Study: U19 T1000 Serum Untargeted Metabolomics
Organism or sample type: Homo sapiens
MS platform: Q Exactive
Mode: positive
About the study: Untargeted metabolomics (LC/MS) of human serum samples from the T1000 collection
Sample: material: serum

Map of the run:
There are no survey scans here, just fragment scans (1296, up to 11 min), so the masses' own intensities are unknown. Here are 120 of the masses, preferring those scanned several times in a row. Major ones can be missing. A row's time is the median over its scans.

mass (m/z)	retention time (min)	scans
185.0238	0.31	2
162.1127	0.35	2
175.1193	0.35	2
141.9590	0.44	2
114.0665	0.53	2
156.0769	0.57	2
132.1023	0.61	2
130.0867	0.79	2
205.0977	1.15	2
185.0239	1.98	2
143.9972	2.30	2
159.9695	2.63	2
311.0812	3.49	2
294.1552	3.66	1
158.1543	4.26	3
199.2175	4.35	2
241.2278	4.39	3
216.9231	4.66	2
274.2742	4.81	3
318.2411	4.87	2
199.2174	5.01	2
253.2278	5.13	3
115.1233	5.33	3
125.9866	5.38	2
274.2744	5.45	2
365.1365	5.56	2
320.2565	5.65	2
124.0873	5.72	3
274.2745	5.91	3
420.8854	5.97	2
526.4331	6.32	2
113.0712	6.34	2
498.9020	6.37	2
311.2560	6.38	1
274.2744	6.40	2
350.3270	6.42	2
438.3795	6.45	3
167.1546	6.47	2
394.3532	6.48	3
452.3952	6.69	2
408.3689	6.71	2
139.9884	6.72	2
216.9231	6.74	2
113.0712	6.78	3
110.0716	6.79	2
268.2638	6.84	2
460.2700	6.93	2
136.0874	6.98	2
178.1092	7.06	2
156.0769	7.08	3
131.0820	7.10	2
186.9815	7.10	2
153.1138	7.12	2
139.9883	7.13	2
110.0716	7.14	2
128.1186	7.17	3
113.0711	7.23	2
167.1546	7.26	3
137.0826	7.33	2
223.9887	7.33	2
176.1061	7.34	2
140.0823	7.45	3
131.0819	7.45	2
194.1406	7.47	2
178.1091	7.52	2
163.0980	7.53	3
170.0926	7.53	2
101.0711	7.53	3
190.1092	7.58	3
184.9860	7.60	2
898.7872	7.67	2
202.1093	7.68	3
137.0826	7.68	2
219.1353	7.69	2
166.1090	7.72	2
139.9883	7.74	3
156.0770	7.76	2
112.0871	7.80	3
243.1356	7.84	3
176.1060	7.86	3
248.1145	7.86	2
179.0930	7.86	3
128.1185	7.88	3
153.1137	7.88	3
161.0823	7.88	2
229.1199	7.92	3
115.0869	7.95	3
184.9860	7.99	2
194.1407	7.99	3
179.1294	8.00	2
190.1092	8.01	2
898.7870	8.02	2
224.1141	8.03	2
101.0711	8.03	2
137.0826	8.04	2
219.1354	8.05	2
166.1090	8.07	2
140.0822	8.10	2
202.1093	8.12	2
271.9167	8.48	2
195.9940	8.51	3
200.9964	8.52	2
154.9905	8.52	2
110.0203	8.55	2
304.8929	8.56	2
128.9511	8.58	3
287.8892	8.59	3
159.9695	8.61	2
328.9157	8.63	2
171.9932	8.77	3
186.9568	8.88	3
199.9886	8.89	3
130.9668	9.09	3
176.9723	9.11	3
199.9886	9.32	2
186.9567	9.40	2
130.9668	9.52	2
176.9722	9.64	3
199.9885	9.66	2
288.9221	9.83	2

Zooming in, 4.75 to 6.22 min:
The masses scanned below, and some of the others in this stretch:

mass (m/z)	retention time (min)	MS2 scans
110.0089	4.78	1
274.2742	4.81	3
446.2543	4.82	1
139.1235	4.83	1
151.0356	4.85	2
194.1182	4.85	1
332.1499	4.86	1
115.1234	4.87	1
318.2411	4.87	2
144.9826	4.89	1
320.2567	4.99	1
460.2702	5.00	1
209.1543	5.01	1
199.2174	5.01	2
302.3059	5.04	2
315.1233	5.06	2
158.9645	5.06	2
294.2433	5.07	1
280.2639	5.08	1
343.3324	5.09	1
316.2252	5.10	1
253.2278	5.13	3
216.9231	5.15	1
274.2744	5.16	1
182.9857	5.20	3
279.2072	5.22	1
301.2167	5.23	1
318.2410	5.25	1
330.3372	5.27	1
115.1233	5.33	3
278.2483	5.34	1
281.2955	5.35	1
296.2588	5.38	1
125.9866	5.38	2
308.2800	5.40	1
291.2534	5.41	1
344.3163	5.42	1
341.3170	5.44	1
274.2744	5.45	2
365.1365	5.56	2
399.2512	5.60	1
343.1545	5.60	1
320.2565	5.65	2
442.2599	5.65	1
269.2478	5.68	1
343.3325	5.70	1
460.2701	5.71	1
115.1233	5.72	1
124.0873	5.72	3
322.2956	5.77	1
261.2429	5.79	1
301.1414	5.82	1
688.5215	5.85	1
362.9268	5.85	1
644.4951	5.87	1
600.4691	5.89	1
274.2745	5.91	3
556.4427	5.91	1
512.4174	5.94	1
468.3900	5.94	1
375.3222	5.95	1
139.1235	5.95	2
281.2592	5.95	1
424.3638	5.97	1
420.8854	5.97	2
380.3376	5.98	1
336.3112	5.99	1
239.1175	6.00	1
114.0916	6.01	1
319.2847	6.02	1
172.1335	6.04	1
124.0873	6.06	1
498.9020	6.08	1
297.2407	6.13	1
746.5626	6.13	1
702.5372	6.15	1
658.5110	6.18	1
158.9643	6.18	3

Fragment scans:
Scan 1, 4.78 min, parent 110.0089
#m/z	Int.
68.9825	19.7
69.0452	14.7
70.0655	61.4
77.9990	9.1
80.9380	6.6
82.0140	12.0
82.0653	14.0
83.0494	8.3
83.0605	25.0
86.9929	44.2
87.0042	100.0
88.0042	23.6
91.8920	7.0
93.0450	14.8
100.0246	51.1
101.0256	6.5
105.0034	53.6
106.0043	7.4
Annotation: Reads as magnesium adduct ion (MgC3H4NO2+). Confidence 0.78.

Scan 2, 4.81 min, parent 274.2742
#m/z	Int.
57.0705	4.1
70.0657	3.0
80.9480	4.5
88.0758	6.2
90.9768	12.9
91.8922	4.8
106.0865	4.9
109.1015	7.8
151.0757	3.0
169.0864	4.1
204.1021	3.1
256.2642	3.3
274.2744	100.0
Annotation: The ion is C16H36NO2+.

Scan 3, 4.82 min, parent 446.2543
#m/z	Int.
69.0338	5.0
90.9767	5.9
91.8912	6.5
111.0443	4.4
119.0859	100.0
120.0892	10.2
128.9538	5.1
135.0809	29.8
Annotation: Likely formula C25H32O6 ([M+NH4]+, ion C25H36NO6+). Confidence 0.87.
Peak formulas, by exact mass: 135.0809 = C9H11O+; 119.0859 = C9H11+; 111.0443 = C6H7O2+; 69.0338 = C4H5O+
Chance of each structure for C25H32O6 [M+NH4]+: Cc1ccc(C2OC(C(O)CO)C3OC(c4ccc(C)c(C)c4)OC(C)C3O2)cc1C: 0.13; Cc1ccc(C2OC3COC(c4ccc(C(C)C)cc4)OC3C(C(O)CO)O2)cc1C: 0.09; Cc1ccc(C2OCC3OC(c4ccc(C(C)C)cc4)OC(C(O)CO)C3O2)cc1C: 0.05; something else: 0.73

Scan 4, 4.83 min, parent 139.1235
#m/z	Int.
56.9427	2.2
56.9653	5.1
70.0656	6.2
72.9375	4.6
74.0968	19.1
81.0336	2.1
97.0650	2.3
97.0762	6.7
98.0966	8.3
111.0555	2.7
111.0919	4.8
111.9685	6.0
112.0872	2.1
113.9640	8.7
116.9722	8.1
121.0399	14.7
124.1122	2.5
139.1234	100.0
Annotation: Best ion formula, uncertain: C8H15N2+. May be an in-source fragment.

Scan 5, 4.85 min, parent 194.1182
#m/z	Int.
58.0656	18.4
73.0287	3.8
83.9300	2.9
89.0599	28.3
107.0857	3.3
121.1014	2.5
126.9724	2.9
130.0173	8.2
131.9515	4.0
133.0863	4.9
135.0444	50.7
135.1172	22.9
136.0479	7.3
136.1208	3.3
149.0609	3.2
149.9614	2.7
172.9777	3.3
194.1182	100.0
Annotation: Best ion formula, uncertain: C11H16NO2+. Confidence 0.80.
Peak formulas, by exact mass: 194.1182 = precursor; 149.0609 = C9H9O2+ (C2H7N lost); 135.1172 = C10H15+ (CHNO2 lost); 135.0444 = C8H7O2+ (C3H9N lost); 121.1014 = C9H13+ (C2H3NO2 lost); 107.0857 = C8H11+ (C3H5NO2 lost); 73.0287 = C3H5O2+ (C8H11N lost); 58.0656 = C3H8N+ (C8H8O2 lost)

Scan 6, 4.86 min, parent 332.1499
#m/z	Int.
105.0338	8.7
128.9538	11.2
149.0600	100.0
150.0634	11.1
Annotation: The ion is C18H22NO5+. A better scan would help confirm this. Confidence 0.95.
Peak formulas, by exact mass: 149.0600 = C9H9O2+ (C9H13NO3 lost); 105.0338 = C7H5O+

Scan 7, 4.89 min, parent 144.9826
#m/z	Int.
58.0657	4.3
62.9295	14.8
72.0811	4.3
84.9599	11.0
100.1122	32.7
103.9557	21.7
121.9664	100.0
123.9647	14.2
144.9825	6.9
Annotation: Reads as inorganic or metal-containing ion. Confidence 0.80.

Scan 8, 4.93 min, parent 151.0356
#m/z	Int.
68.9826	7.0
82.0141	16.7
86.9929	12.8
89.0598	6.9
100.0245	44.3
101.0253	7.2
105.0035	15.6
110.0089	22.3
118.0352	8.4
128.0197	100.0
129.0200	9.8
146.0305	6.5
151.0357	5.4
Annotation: Reads as magnesium adduct ion (MgC5H7N2O2+). Confidence 0.79.

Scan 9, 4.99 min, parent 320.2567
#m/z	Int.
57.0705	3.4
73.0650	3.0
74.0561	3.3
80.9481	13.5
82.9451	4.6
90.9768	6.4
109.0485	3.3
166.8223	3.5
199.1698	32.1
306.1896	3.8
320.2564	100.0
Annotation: Low-mass fragments fit 73.0650 C4H9O+, 57.0705 C4H9+. Formula: undetermined. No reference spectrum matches.

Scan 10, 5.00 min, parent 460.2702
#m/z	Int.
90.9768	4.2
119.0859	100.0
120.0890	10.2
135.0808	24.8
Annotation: Best ion formula, uncertain: C26H38NO6+. A better scan would help confirm this. Confidence 0.88.
Peak formulas, by exact mass: 135.0808 = C9H11O+; 119.0859 = C9H11+

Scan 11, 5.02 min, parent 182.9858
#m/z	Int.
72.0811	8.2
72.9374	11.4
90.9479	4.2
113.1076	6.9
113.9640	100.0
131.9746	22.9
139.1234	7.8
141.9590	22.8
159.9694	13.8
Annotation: Reads as inorganic or metal-containing ion. Confidence 0.80.

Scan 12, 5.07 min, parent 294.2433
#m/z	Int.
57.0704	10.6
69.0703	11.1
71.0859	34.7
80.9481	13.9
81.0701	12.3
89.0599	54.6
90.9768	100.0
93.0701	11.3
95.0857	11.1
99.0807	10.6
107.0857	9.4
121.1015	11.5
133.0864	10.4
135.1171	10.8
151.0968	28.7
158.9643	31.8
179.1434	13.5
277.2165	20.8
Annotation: The ion is C18H32NO2+. Confidence 1.00.
Peak formulas, by exact mass: 277.2165 = C18H29O2+ (NH3 lost); 179.1434 = C12H19O+ (C6H13NO lost); 135.1171 = C10H15+ (C8H17NO2 lost); 121.1015 = C9H13+ (C9H19NO2 lost); 107.0857 = C8H11+ (C10H21NO2 lost); 99.0807 = C6H11O+ (C12H21NO lost); 95.0857 = C7H11+ (C11H21NO2 lost); 93.0701 = C7H9+; 81.0701 = C6H9+; 71.0859 = C5H11+; 69.0703 = C5H9+; 57.0704 = C4H9+

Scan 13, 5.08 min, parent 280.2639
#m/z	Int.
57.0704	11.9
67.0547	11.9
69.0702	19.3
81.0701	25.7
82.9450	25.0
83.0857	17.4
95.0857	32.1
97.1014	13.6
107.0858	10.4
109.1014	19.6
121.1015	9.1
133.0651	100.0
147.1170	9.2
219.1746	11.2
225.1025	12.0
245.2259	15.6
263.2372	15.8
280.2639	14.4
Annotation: The ion is C18H34NO+. Confidence 1.00.
Peak formulas, by exact mass: 280.2639 = precursor; 263.2372 = C18H31O+ (NH3 lost); 245.2259 = C18H29+ (H2O + NH3 lost); 147.1170 = C11H15+; 121.1015 = C9H13+ (C9H21NO lost); 109.1014 = C8H13+ (C10H21NO lost); 107.0858 = C8H11+ (C10H23NO lost); 97.1014 = C7H13+ (C11H21NO lost); 95.0857 = C7H11+ (C11H23NO lost); 83.0857 = C6H11+ (C12H23NO lost); 81.0701 = C6H9+ (C12H25NO lost); 69.0702 = C5H9+; 67.0547 = C5H7+; 57.0704 = C4H9+

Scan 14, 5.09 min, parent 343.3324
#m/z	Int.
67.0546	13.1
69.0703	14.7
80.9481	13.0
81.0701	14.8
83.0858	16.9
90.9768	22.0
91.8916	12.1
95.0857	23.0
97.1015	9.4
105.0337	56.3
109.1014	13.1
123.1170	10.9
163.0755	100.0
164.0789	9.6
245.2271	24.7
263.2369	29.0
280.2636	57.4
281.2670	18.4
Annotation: Best ion formula, uncertain: C20H43N2O2+. Another ion of the same compound would help confirm this.

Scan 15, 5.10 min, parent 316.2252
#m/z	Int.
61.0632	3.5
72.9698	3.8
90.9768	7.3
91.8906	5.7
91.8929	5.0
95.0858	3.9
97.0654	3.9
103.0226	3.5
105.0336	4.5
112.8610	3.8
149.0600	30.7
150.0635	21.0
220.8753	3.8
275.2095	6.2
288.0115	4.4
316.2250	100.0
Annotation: The ion is C18H31NNaO2+. Another ion of the same compound would help confirm this.

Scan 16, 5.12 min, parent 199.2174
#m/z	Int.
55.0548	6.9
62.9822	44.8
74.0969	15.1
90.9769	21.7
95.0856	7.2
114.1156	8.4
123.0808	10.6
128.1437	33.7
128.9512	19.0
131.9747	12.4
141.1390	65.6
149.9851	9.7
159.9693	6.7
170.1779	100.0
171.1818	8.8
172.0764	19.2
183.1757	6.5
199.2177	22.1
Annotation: Low-mass fragments fit 141.1390 C8H17N2+, 128.1437 C8H18N+, 74.0969 C4H12N+, 55.0548 C4H7+. Formula: undetermined. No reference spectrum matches.

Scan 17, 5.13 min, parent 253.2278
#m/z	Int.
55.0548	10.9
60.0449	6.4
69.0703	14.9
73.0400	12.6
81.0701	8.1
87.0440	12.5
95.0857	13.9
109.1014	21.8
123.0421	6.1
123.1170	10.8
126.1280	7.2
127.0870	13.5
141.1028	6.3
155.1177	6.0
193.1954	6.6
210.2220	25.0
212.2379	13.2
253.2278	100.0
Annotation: Best ion formula, uncertain: C15H29N2O+. A better scan would help confirm this. Confidence 0.78.
Peak formulas, by exact mass: 253.2278 = precursor; 210.2220 = C14H28N+ (HNCO lost); 193.1954 = C14H25+ (CH4N2O lost); 155.1177 = C8H15N2O+ (C7H14 lost); 141.1028 = C7H13N2O+ (C8H16 lost); 127.0870 = C6H11N2O+ (C9H18 lost); 126.1280 = C8H16N+ (C7H13NO lost); 123.1170 = C9H15+ (C6H14N2O lost); 109.1014 = C8H13+ (C7H16N2O lost); 95.0857 = C7H11+ (C8H18N2O lost); 81.0701 = C6H9+ (C9H20N2O lost); 73.0400 = C2H5N2O+ (C13H24 lost); 69.0703 = C5H9+ (C10H20N2O lost); 60.0449 = C2H6NO+ (C13H23N lost); 55.0548 = C4H7+ (C11H22N2O lost)

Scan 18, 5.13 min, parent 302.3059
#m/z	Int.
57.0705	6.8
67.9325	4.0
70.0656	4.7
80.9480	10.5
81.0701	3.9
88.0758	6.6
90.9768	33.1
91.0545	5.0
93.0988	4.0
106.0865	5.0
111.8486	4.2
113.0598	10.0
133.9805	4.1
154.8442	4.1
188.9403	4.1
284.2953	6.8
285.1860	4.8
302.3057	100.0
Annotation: Likely formula C18H39NO2 ([M+H]+, ion C18H40NO2+).

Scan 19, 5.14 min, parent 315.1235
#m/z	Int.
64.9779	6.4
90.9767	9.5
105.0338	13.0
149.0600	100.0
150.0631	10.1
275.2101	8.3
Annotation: Best ion formula, uncertain: C18H19O5+. Another ion of the same compound would help confirm this. Confidence 0.75.
Peak formulas, by exact mass: 149.0600 = C9H9O2+ (C9H10O3 lost); 105.0338 = C7H5O+

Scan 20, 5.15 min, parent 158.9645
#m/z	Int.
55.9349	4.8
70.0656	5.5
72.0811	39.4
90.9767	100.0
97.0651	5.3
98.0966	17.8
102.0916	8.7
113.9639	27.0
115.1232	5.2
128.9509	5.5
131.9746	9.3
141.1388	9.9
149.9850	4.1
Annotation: Reads as salt cluster ion. A better scan would help confirm this. Confidence 0.78.

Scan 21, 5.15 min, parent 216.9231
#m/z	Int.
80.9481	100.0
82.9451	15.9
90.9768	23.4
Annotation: Reads as salt cluster ion (C2O2ClF3Na3+). Confidence 0.97.

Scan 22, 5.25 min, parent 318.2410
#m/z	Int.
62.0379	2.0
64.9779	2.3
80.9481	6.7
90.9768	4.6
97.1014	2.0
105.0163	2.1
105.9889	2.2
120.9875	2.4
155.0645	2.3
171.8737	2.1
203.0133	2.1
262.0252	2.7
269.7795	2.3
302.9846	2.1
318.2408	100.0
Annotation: The ion is C18H33NNaO2+. Another ion of the same compound would help confirm this.

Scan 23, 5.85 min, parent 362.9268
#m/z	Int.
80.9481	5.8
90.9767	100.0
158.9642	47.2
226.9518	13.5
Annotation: Reads as salt cluster ion. Confidence 0.94.

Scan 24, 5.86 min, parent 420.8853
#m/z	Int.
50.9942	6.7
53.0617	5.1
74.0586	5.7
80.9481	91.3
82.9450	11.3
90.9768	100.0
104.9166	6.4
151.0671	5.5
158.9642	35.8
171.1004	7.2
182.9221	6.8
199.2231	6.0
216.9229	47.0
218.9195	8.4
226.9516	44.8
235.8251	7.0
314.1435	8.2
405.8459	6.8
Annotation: Reads as inorganic or metal-containing ion. Confidence 0.80.

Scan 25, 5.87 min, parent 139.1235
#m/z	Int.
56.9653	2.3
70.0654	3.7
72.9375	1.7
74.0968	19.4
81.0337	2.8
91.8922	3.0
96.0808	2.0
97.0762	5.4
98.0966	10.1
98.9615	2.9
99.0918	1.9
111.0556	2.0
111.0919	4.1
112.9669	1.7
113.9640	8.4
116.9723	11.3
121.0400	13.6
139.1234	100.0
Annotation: Best ion formula, uncertain: C8H15N2+. The call may need more than this one scan.

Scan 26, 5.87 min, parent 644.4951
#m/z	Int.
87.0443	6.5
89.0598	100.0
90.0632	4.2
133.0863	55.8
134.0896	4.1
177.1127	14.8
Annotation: Likely formula C32H66O11 ([M+NH4]+, ion C32H70NO11+). Confidence 0.87.
Peak formulas, by exact mass: 177.1127 = C8H17O4+; 133.0863 = C6H13O3+; 89.0598 = C4H9O2+; 87.0443 = C4H7O2+
Chance of each structure for C32H66O11 [M+NH4]+: CCCCCCCCCCCCOCCOCCOCCOCCOCCOCCOCCOCCOCCOCCO: 0.37; CC(C)CC(C)CC(CC(C)C)OCCOCCOCCOCCOCCOCCOCCOCCOCCOCCO: 0.06; CCCCCCCCCCC(C)OCCOCCOCCOCCOCCOCCOCCOCCOCCOCCO (in silico): 0.04; something else: 0.53

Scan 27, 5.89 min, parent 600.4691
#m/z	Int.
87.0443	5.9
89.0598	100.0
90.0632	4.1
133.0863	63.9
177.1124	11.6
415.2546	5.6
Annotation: Likely Polidocanol, CCCCCCCCCCCCOCCOCCOCCOCCOCCOCCOCCOCCOCCO or a close isomer (C30H62O10, [M+NH4]+). Confidence 0.85.
Peak formulas, by exact mass: 415.2546 = C18H39O10+ (C12H27N lost); 177.1124 = C8H17O4+; 133.0863 = C6H13O3+; 89.0598 = C4H9O2+; 87.0443 = C4H7O2+

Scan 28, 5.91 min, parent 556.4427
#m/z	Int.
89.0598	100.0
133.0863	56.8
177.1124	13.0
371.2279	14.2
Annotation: Likely Octaethylene glycol monododecyl ether, CCCCCCCCCCCCOCCOCCOCCOCCOCCOCCOCCOCCO or a close isomer (C28H58O9, [M+NH4]+). Confidence 0.74.
Peak formulas, by exact mass: 371.2279 = C16H35O9+ (C12H27N lost); 177.1124 = C8H17O4+; 133.0863 = C6H13O3+; 89.0598 = C4H9O2+

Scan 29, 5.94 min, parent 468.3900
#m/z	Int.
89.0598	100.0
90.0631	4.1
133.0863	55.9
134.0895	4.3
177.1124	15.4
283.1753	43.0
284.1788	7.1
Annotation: Likely formula C24H50O7 ([M+NH4]+, ion C24H54NO7+). Confidence 0.84.
Peak formulas, by exact mass: 283.1753 = C12H27O7+ (C12H27N lost)
Chance of each structure for C24H50O7 [M+NH4]+: Hexaethylene glycol monododecyl ether, CCCCCCCCCCCCOCCOCCOCCOCCOCCOCCO: 0.38; CCCCCCCCCCC(C)OCCOCCOCCOCCOCCOCCO (in silico): 0.05; something else: 0.57

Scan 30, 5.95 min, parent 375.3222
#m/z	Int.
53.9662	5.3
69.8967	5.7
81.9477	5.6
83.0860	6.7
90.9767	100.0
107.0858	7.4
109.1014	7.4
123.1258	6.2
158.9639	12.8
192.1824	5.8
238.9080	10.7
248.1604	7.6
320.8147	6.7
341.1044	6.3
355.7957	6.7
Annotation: Low-mass fragments fit 109.1014 C8H13+, 107.0858 C8H11+, 83.0860 C6H11+. Formula: undetermined. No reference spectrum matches.

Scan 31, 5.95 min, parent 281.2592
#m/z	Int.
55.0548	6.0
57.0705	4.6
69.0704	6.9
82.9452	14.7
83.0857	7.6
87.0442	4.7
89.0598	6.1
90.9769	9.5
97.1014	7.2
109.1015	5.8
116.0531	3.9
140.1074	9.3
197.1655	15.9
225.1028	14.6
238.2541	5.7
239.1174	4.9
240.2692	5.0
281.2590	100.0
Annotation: The ion is C17H33N2O+. A better scan would help confirm this.

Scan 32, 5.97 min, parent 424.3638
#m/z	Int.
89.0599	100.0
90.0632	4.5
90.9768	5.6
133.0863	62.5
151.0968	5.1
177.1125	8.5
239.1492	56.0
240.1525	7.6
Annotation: Likely Laureth-5, CCCCCCCCCCCCOCCOCCOCCOCCOCCO or a close isomer (C22H46O6, [M+NH4]+). Confidence 0.78.
Peak formulas, by exact mass: 239.1492 = C10H23O6+ (C12H27N lost); 151.0968 = C6H15O4+
Chance of each structure for C22H46O6 [M+NH4]+: Laureth-5, CCCCCCCCCCCCOCCOCCOCCOCCOCCO: 0.49; CCCCCCCCCCC(C)OCCOCCOCCOCCOCCO: 0.17; CCCCCCCCCC(CC)OCCOCCOCCOCCOCCO: 0.09; CCCCCCCC(CCCC)OCCOCCOCCOCCOCCO: 0.04; something else: 0.21

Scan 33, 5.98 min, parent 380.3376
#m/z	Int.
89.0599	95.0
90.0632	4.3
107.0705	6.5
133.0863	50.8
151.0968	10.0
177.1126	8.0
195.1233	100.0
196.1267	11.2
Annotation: [M+NH4]+ of C20H42O5; a weak lead is 3,6,9,12-Tetraoxatetracosan-1-ol, CCCCCCCCCCCCOCCOCCOCCOCCO or something close to it. Confidence 0.69.
Peak formulas, by exact mass: 195.1233 = C8H19O5+ (C12H27N lost); 151.0968 = C6H15O4+; 107.0705 = C4H11O3+

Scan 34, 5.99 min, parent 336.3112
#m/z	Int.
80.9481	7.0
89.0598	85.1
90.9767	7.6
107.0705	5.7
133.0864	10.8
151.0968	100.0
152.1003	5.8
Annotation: Likely Triethylene Glycol Monododecyl Ether, CCCCCCCCCCCCOCCOCCOCCO or a close isomer (C18H38O4, [M+NH4]+). Confidence 0.78.
Peak formulas, by exact mass: 151.0968 = C6H15O4+ (C12H27N lost); 107.0705 = C4H11O3+

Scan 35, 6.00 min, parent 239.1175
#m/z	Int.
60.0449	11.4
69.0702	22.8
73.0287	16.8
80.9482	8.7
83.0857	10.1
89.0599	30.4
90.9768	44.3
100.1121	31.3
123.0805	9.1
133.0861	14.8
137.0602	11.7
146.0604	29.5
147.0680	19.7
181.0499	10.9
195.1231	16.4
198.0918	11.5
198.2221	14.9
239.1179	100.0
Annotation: Best ion formula, uncertain: C15H15N2O+. The call may need more than this one scan.

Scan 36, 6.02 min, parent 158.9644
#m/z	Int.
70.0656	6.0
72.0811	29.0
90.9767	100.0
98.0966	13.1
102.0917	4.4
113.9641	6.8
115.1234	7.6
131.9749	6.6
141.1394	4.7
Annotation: Reads as salt cluster ion. A better scan would help confirm this. Confidence 0.78.

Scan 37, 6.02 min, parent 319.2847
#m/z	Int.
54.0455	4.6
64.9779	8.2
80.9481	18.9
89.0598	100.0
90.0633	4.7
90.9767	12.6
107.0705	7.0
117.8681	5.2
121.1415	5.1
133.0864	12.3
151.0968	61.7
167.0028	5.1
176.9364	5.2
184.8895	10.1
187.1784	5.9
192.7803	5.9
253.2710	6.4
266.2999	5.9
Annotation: Comes out with scan 34, and the two masses fit one molecule, C18H38O4, as [M+NH4]+ there and [M+H]+ here. Likely Triethylene Glycol Monododecyl Ether, CCCCCCCCCCCCOCCOCCOCCO or a close isomer (C18H38O4, [M+H]+). A better scan would help confirm this. Confidence 0.73.
Peak formulas, by exact mass: 151.0968 = C6H15O4+ (C12H24 lost); 107.0705 = C4H11O3+

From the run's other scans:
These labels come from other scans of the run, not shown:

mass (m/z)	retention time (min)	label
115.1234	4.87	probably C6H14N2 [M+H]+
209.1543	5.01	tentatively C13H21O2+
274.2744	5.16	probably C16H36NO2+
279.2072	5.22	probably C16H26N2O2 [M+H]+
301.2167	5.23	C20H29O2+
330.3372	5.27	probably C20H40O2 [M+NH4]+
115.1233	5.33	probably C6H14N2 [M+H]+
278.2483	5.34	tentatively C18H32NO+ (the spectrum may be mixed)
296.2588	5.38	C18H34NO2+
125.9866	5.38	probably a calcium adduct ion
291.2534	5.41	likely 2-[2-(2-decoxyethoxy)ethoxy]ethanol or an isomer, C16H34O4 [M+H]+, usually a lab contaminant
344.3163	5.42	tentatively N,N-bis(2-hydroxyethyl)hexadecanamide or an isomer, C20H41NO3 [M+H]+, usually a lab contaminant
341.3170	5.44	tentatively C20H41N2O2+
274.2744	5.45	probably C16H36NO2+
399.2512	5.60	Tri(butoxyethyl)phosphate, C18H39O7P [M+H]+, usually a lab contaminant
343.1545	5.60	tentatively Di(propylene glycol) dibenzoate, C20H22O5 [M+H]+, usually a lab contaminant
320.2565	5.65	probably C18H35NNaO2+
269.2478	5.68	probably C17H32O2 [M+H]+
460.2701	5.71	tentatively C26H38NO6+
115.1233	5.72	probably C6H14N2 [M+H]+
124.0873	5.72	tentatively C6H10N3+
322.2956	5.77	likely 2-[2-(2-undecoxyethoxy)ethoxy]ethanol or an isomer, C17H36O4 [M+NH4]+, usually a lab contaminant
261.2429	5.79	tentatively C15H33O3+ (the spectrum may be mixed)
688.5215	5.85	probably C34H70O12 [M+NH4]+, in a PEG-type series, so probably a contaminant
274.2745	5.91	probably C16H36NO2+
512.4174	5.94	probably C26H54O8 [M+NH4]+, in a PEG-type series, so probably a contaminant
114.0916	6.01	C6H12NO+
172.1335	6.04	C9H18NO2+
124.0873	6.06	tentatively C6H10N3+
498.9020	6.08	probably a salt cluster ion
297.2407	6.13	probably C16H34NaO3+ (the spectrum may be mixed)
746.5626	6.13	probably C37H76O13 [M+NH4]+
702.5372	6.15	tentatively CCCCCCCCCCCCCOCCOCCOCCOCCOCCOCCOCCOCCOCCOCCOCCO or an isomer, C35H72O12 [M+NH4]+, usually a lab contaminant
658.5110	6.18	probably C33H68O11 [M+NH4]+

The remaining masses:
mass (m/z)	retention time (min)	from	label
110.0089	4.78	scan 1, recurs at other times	probably a magnesium adduct ion (perhaps background, or a peak's tail)
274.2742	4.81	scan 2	probably C16H36NO2+
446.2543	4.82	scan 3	probably C25H32O6 [M+NH4]+
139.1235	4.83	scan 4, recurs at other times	tentatively C8H15N2+ (perhaps background, or a peak's tail)
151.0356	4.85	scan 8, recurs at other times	probably a magnesium adduct ion (perhaps background, or a peak's tail)
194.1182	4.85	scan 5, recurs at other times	tentatively C11H16NO2+ (perhaps background, or a peak's tail)
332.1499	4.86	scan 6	probably C18H22NO5+
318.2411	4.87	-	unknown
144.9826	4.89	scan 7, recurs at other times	probably an inorganic or metal-containing ion (perhaps background, or a peak's tail)
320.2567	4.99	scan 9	unknown
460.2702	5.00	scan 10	tentatively C26H38NO6+
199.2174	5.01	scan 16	unknown
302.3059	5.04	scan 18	probably C18H39NO2 [M+H]+
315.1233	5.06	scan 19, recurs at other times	tentatively C18H19O5+ (perhaps background, or a peak's tail)
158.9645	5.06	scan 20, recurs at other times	probably a salt cluster ion (perhaps background, or a peak's tail)
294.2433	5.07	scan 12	C18H32NO2+
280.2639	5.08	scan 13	C18H34NO+
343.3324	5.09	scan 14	tentatively C20H43N2O2+
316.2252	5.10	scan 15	probably C18H31NNaO2+
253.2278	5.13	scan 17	tentatively C15H29N2O+
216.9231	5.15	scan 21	probably a salt cluster ion
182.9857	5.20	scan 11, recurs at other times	probably an inorganic or metal-containing ion (perhaps background, or a peak's tail)
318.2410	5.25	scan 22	probably C18H33NNaO2+
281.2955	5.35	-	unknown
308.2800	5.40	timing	probably [M+NH4]+ of the molecule that gives 291.2534 (likely 2-[2-(2-decoxyethoxy)ethoxy]ethanol or an isomer), usually a lab contaminant
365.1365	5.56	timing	probably [M+Na]+ of the molecule that gives 343.1545 (tentatively Di(propylene glycol) dibenzoate), usually a lab contaminant
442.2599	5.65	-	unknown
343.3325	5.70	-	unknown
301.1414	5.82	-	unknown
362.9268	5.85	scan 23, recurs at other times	probably a salt cluster ion (perhaps background, or a peak's tail)
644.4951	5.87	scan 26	probably C32H66O11 [M+NH4]+, in a PEG-type series, so probably a contaminant
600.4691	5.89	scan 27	likely Polidocanol or an isomer, C30H62O10 [M+NH4]+, usually a lab contaminant
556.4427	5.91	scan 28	likely Octaethylene glycol monododecyl ether or an isomer, C28H58O9 [M+NH4]+, usually a lab contaminant
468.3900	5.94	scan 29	probably C24H50O7 [M+NH4]+, in a PEG-type series, so probably a contaminant
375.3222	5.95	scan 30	unknown
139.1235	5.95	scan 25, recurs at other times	tentatively C8H15N2+ (perhaps background, or a peak's tail)
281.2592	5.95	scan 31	probably C17H33N2O+
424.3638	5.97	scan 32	likely Laureth-5 or an isomer, C22H46O6 [M+NH4]+, usually a lab contaminant
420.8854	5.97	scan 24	probably an inorganic or metal-containing ion
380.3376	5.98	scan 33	tentatively 3,6,9,12-Tetraoxatetracosan-1-ol or an isomer, C20H42O5 [M+NH4]+, usually a lab contaminant
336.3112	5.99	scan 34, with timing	probably [M+NH4]+ of the molecule that gives 319.2847 (likely Triethylene Glycol Monododecyl Ether or an isomer), usually a lab contaminant
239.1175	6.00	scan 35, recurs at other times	tentatively C15H15N2O+ (perhaps background, or a peak's tail)
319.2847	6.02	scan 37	likely Triethylene Glycol Monododecyl Ether or an isomer, C18H38O4 [M+H]+, usually a lab contaminant
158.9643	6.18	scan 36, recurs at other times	probably a salt cluster ion (perhaps background, or a peak's tail)

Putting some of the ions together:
- At 5.41 min, 2 masses probably come from one molecule, likely 2-[2-(2-decoxyethoxy)ethoxy]ethanol or an isomer (C16H34O4), usually a lab contaminant: 291.2534 [M+H]+ and 308.2800 [M+NH4]+.
- At 5.60 min, 2 masses probably come from one molecule, tentatively Di(propylene glycol) dibenzoate (C20H22O5), usually a lab contaminant: 343.1545 [M+H]+ and 365.1365 [M+Na]+.
- At 6.02 min, 2 masses probably come from one molecule, likely Triethylene Glycol Monododecyl Ether or an isomer (C18H38O4), usually a lab contaminant: 319.2847 [M+H]+ and 336.3112 [M+NH4]+.